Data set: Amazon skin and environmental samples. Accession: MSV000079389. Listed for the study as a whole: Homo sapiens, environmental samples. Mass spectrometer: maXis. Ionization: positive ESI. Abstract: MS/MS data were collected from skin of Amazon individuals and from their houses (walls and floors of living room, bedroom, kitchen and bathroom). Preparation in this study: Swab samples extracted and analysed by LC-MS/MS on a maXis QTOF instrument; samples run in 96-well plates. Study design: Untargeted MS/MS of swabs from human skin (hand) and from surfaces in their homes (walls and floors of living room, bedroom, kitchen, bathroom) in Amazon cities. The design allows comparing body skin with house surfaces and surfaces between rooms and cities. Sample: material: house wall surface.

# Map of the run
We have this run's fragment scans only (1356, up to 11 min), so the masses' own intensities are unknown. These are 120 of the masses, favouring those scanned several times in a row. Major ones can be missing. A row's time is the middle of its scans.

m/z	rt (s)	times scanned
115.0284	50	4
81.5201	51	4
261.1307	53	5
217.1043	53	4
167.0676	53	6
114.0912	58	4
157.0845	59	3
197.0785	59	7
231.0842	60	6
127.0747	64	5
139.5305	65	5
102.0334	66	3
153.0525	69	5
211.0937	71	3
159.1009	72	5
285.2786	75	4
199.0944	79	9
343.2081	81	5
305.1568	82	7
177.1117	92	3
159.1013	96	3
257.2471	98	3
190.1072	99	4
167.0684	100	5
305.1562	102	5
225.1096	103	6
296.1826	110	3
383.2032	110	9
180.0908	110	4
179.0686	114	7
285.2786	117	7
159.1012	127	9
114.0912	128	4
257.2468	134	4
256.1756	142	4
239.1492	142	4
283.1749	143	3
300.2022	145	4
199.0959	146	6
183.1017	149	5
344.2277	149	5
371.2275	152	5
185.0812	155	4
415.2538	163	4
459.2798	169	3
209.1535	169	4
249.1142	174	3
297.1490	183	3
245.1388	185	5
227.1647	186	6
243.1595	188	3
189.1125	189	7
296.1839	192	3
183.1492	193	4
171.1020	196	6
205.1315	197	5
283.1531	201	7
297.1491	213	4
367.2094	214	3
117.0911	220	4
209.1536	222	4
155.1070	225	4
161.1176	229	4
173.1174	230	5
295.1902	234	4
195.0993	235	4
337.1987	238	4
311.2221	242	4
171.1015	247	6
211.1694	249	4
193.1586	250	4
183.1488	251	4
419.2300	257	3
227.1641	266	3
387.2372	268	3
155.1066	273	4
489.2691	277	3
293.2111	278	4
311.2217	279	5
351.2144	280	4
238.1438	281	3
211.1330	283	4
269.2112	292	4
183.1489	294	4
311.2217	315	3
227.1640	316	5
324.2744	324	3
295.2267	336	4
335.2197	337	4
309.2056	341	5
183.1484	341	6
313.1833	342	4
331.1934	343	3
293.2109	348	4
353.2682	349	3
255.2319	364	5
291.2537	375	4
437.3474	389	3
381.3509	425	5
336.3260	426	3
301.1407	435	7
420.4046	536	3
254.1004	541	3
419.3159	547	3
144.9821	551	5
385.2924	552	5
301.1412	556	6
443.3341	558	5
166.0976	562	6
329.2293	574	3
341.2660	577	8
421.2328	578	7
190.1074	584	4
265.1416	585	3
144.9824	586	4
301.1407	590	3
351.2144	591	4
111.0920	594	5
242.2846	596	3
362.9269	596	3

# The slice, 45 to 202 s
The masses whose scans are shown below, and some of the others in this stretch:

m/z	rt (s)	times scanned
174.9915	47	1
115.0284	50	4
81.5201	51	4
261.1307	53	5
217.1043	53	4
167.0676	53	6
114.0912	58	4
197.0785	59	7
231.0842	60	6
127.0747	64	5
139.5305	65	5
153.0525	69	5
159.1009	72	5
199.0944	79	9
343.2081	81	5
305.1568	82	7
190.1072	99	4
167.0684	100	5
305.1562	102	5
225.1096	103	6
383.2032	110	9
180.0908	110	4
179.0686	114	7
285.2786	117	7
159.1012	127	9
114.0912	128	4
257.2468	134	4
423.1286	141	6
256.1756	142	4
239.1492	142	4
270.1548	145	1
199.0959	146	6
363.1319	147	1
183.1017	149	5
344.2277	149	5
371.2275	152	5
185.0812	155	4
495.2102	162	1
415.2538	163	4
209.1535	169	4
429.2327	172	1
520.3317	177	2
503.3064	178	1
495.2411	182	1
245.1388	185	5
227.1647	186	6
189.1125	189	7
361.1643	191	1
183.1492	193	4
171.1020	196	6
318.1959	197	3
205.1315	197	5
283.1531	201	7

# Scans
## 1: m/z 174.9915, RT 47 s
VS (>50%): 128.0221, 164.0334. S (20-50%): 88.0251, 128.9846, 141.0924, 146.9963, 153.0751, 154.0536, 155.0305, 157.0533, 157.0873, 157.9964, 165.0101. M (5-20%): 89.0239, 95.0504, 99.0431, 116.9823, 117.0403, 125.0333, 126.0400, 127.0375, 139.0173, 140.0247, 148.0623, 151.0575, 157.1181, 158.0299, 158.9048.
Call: Neutral losses: CO to 146.9963, CH2O2 to 128.9846.

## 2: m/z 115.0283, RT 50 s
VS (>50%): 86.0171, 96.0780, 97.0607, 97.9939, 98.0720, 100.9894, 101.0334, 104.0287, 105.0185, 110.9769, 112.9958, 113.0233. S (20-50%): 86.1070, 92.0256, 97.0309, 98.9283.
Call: Unknown.

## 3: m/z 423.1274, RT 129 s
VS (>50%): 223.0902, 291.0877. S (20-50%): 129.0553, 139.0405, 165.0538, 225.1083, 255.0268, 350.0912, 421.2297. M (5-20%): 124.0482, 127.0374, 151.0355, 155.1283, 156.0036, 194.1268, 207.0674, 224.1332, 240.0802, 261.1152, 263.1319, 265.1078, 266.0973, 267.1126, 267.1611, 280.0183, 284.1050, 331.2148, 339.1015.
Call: Composition C20H23O10+; not identified further. This scan alone may not settle the call. Some main peaks are unassigned, so the spectrum may be mixed.

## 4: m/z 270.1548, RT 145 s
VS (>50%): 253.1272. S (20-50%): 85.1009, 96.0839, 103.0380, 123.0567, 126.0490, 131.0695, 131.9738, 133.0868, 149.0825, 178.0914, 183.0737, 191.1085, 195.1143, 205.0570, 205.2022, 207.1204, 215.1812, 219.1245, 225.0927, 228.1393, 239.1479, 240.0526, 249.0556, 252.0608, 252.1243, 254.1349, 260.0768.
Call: Neutral losses: NH3 to 253.1272. Small ions: 133.0868 C6H13O3+. Possible markers: 133.0868 (polyethylene glycol unit).

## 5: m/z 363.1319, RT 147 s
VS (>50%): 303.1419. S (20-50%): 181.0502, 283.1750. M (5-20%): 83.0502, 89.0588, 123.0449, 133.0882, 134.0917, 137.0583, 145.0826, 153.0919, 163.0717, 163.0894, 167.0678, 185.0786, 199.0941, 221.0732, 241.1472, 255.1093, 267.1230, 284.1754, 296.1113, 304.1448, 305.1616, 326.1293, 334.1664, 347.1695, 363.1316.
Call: Neutral losses: SO3 to 283.1750. Small ions: 153.0919 C9H13O2+, 123.0449 C7H7O2+, 89.0588 C4H9O2+, 83.0502 C5H7O+.

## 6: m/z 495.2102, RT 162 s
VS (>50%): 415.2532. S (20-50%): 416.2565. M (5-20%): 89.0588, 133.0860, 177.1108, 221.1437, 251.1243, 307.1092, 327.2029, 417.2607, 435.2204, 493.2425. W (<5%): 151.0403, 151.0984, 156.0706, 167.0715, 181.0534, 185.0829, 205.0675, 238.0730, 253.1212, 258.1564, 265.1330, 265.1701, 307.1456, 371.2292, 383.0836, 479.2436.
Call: Neutral losses: SO3 to 415.2532. Small ions: 89.0588 C4H9O2+.

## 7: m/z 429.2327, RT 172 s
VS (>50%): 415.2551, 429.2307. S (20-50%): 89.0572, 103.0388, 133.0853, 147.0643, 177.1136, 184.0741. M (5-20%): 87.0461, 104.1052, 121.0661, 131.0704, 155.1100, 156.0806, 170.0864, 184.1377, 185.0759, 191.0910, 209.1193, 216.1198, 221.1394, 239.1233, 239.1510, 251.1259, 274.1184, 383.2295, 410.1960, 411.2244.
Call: Tentative composition C18H37O11+. This spectrum alone may not be enough to confirm it.

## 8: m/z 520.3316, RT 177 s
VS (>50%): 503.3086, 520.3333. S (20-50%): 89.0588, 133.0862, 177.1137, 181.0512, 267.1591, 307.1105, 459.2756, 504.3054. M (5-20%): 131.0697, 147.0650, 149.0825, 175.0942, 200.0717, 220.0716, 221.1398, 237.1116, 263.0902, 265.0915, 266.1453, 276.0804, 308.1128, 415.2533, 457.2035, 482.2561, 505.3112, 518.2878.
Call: Assigned ions: 503.3086 C22H47O12+, 267.1591 C15H23O4+, 133.0862 C6H13O3+, 89.0588 C4H9O2+. Tentative composition C22H50NO12+. Estimated probability 0.74.

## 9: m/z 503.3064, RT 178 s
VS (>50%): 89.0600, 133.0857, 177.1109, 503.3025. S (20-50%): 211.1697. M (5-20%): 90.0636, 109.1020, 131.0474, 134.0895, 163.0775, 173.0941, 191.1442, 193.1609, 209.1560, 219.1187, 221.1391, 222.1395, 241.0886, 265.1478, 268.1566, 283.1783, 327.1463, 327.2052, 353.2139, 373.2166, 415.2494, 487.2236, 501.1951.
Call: [M+H]+ of C22H46O12, probably undecaethylene glycol, OCCOCCOCCOCCOCCOCCOCCOCCOCCOCCOCCO. Estimated probability 0.85. Class: Organooxygen compounds.
Chance of each structure for C22H46O12 [M+H]+: undecaethylene glycol, OCCOCCOCCOCCOCCOCCOCCOCCOCCOCCOCCO 0.85; none of these 0.15

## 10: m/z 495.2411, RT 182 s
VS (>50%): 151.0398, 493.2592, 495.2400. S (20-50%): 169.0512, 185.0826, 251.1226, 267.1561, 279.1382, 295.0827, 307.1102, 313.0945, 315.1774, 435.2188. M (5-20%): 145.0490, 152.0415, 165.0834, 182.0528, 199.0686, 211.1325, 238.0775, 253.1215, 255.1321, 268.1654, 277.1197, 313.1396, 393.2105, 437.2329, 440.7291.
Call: Neutral losses: C2H4O2 to 435.2188, C6H12O6 to 315.1774.

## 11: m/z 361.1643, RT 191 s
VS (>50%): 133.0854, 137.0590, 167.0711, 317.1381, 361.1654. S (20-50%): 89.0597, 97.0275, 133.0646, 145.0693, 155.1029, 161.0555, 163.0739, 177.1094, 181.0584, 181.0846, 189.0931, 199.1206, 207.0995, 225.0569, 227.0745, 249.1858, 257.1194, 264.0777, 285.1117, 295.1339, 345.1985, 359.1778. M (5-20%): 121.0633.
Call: Likely formula C20H24O6 ([M+H]+, ion C20H25O6+).

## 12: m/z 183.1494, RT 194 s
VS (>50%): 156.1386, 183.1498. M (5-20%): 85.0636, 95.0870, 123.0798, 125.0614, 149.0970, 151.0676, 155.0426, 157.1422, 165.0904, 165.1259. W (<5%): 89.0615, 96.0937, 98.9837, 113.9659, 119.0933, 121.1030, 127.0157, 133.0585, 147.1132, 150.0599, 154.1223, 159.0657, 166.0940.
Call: Neutral losses: HCN to 156.1386. Peaks explained: 156.1386 C9H18NO+, 123.0798 C8H11O+. Likely formula C10H18N2O ([M+H]+, ion C10H19N2O+). Estimated probability 0.81.

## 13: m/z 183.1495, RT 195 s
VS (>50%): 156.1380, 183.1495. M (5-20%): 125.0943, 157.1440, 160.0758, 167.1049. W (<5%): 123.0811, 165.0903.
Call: Neutral losses: HCN to 156.1380. Likely formula C10H18N2O ([M+H]+, ion C10H19N2O+). This scan alone may not settle the call. Estimated probability 0.81.

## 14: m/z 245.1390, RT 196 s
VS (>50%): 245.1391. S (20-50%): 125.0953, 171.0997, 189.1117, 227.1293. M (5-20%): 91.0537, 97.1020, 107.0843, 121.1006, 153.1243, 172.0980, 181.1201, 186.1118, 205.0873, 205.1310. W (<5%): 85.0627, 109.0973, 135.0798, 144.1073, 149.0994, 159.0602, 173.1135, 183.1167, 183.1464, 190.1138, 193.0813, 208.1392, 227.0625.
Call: Neutral losses: H2O to 227.1293. Tentative composition C12H21O5+. Estimated probability 0.83.

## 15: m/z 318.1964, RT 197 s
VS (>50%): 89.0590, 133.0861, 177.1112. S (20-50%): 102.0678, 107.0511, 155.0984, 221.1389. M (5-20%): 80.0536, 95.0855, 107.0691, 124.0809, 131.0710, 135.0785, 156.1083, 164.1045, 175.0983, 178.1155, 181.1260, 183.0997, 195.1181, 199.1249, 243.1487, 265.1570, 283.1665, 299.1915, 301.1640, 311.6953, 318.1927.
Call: Small ions: 95.0855 C7H11+, 89.0590 C4H9O2+. Possible markers: 89.0590 (polyethylene glycol unit).

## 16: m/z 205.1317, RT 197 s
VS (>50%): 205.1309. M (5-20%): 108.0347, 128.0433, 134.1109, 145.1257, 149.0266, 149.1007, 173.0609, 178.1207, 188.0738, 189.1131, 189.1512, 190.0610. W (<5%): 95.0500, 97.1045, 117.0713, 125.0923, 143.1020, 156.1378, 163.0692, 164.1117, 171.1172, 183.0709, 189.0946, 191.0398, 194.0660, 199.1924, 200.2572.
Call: Elutes with scan 12, and the two masses fit one molecule, C10H18N2O, as [M+H]+ there and [M+Na]+ here. The ion is then C10H18N2NaO+.

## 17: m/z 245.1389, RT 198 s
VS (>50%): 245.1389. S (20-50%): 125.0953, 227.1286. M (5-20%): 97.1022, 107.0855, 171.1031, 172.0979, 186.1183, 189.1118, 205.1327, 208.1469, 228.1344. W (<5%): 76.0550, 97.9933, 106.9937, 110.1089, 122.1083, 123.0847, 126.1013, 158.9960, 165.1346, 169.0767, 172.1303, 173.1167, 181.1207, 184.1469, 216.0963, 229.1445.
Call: Neutral losses: H2O to 227.1286. Fragments: 227.1286 C12H19O4+, 189.1118 C9H17O4+, 125.0953 C8H13O+, 107.0855 C8H11+. Tentative composition C12H21O5+.

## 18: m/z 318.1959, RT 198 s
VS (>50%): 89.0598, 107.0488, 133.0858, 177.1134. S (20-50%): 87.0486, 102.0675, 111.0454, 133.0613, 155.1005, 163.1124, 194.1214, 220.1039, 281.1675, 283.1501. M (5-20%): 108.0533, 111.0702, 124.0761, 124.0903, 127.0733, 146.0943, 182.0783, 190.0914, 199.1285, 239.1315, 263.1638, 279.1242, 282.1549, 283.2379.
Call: Small ions: 124.0761 C7H10NO+, 89.0598 C4H9O2+. Possible markers: 89.0598 (polyethylene glycol unit).

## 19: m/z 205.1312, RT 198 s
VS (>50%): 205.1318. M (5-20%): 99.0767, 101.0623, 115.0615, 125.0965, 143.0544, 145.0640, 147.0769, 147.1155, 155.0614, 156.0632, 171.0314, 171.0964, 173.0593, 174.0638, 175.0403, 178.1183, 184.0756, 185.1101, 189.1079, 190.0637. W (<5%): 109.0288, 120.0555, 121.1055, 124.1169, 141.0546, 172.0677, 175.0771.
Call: Appears at about the same time as scan 12, and the two masses fit one molecule, C10H18N2O, as [M+H]+ there and [M+Na]+ here. Going by this scan only: Small ions: 125.0965 C8H13O+.

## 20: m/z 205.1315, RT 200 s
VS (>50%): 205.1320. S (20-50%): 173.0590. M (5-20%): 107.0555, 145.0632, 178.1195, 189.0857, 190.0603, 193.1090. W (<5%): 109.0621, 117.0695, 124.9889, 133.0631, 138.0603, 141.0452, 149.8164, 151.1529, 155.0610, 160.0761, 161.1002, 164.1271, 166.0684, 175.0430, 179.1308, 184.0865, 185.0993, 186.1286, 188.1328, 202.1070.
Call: Appears at about the same time as scan 12, and the two masses fit one molecule, C10H18N2O, as [M+H]+ there and [M+Na]+ here. The ion is then C10H18N2NaO+.

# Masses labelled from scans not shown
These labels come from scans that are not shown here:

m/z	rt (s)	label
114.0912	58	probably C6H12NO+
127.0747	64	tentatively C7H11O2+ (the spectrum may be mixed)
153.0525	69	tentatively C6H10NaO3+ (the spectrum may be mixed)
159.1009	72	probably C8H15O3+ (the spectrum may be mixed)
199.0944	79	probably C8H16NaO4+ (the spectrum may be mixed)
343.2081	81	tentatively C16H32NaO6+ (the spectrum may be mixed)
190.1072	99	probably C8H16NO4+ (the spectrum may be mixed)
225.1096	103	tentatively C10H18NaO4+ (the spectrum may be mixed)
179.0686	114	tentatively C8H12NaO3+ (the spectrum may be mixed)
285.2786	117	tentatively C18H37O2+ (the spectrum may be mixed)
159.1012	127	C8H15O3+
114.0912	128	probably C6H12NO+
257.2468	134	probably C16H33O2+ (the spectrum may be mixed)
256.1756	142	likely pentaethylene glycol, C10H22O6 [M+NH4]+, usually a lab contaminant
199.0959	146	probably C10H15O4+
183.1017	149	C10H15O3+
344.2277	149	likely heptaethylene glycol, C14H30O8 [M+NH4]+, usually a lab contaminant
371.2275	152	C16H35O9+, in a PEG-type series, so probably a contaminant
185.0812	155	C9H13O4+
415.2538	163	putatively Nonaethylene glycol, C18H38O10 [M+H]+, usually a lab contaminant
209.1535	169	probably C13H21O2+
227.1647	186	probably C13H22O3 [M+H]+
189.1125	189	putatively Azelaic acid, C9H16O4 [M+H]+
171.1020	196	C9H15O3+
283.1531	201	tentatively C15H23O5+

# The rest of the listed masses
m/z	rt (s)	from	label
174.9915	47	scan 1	unassigned
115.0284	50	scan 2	unassigned
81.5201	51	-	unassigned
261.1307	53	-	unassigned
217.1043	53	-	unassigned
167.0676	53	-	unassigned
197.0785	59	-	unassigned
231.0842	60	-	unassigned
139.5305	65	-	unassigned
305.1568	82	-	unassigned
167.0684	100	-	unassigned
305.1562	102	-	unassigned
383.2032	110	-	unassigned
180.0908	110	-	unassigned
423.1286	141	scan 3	probably C20H23O10+ (the spectrum may be mixed)
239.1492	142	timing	probably [M+H]+ of the molecule that gives 256.1756 (likely pentaethylene glycol), usually a lab contaminant
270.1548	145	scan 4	unassigned
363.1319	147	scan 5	unassigned
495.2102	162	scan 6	unassigned
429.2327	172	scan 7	tentatively C18H37O11+
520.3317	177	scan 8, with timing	probably [M+NH4]+ of the molecule that gives 503.3064 (likely undecaethylene glycol), usually a lab contaminant
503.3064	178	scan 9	likely undecaethylene glycol, C22H46O12 [M+H]+, usually a lab contaminant
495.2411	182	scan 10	unassigned
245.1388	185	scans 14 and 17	tentatively C12H21O5+
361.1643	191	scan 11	probably C20H24O6 [M+H]+
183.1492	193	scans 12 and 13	probably C10H18N2O [M+H]+
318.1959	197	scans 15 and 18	unassigned
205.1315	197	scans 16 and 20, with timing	probably [M+Na]+ of the molecule that gives 183.1492 (C10H18N2O)

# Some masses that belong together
- At 142 s, 2 masses probably come from one molecule, likely pentaethylene glycol (C10H22O6), usually a lab contaminant: 256.1756 [M+NH4]+ and 239.1492 [M+H]+.
- At 178 s, 2 masses probably come from one molecule, likely undecaethylene glycol (C22H46O12), usually a lab contaminant: 503.3064 [M+H]+ and 520.3317 [M+NH4]+.
- At 193 s, 2 masses probably come from one molecule, C10H18N2O: 183.1492 [M+H]+ and 205.1315 [M+Na]+.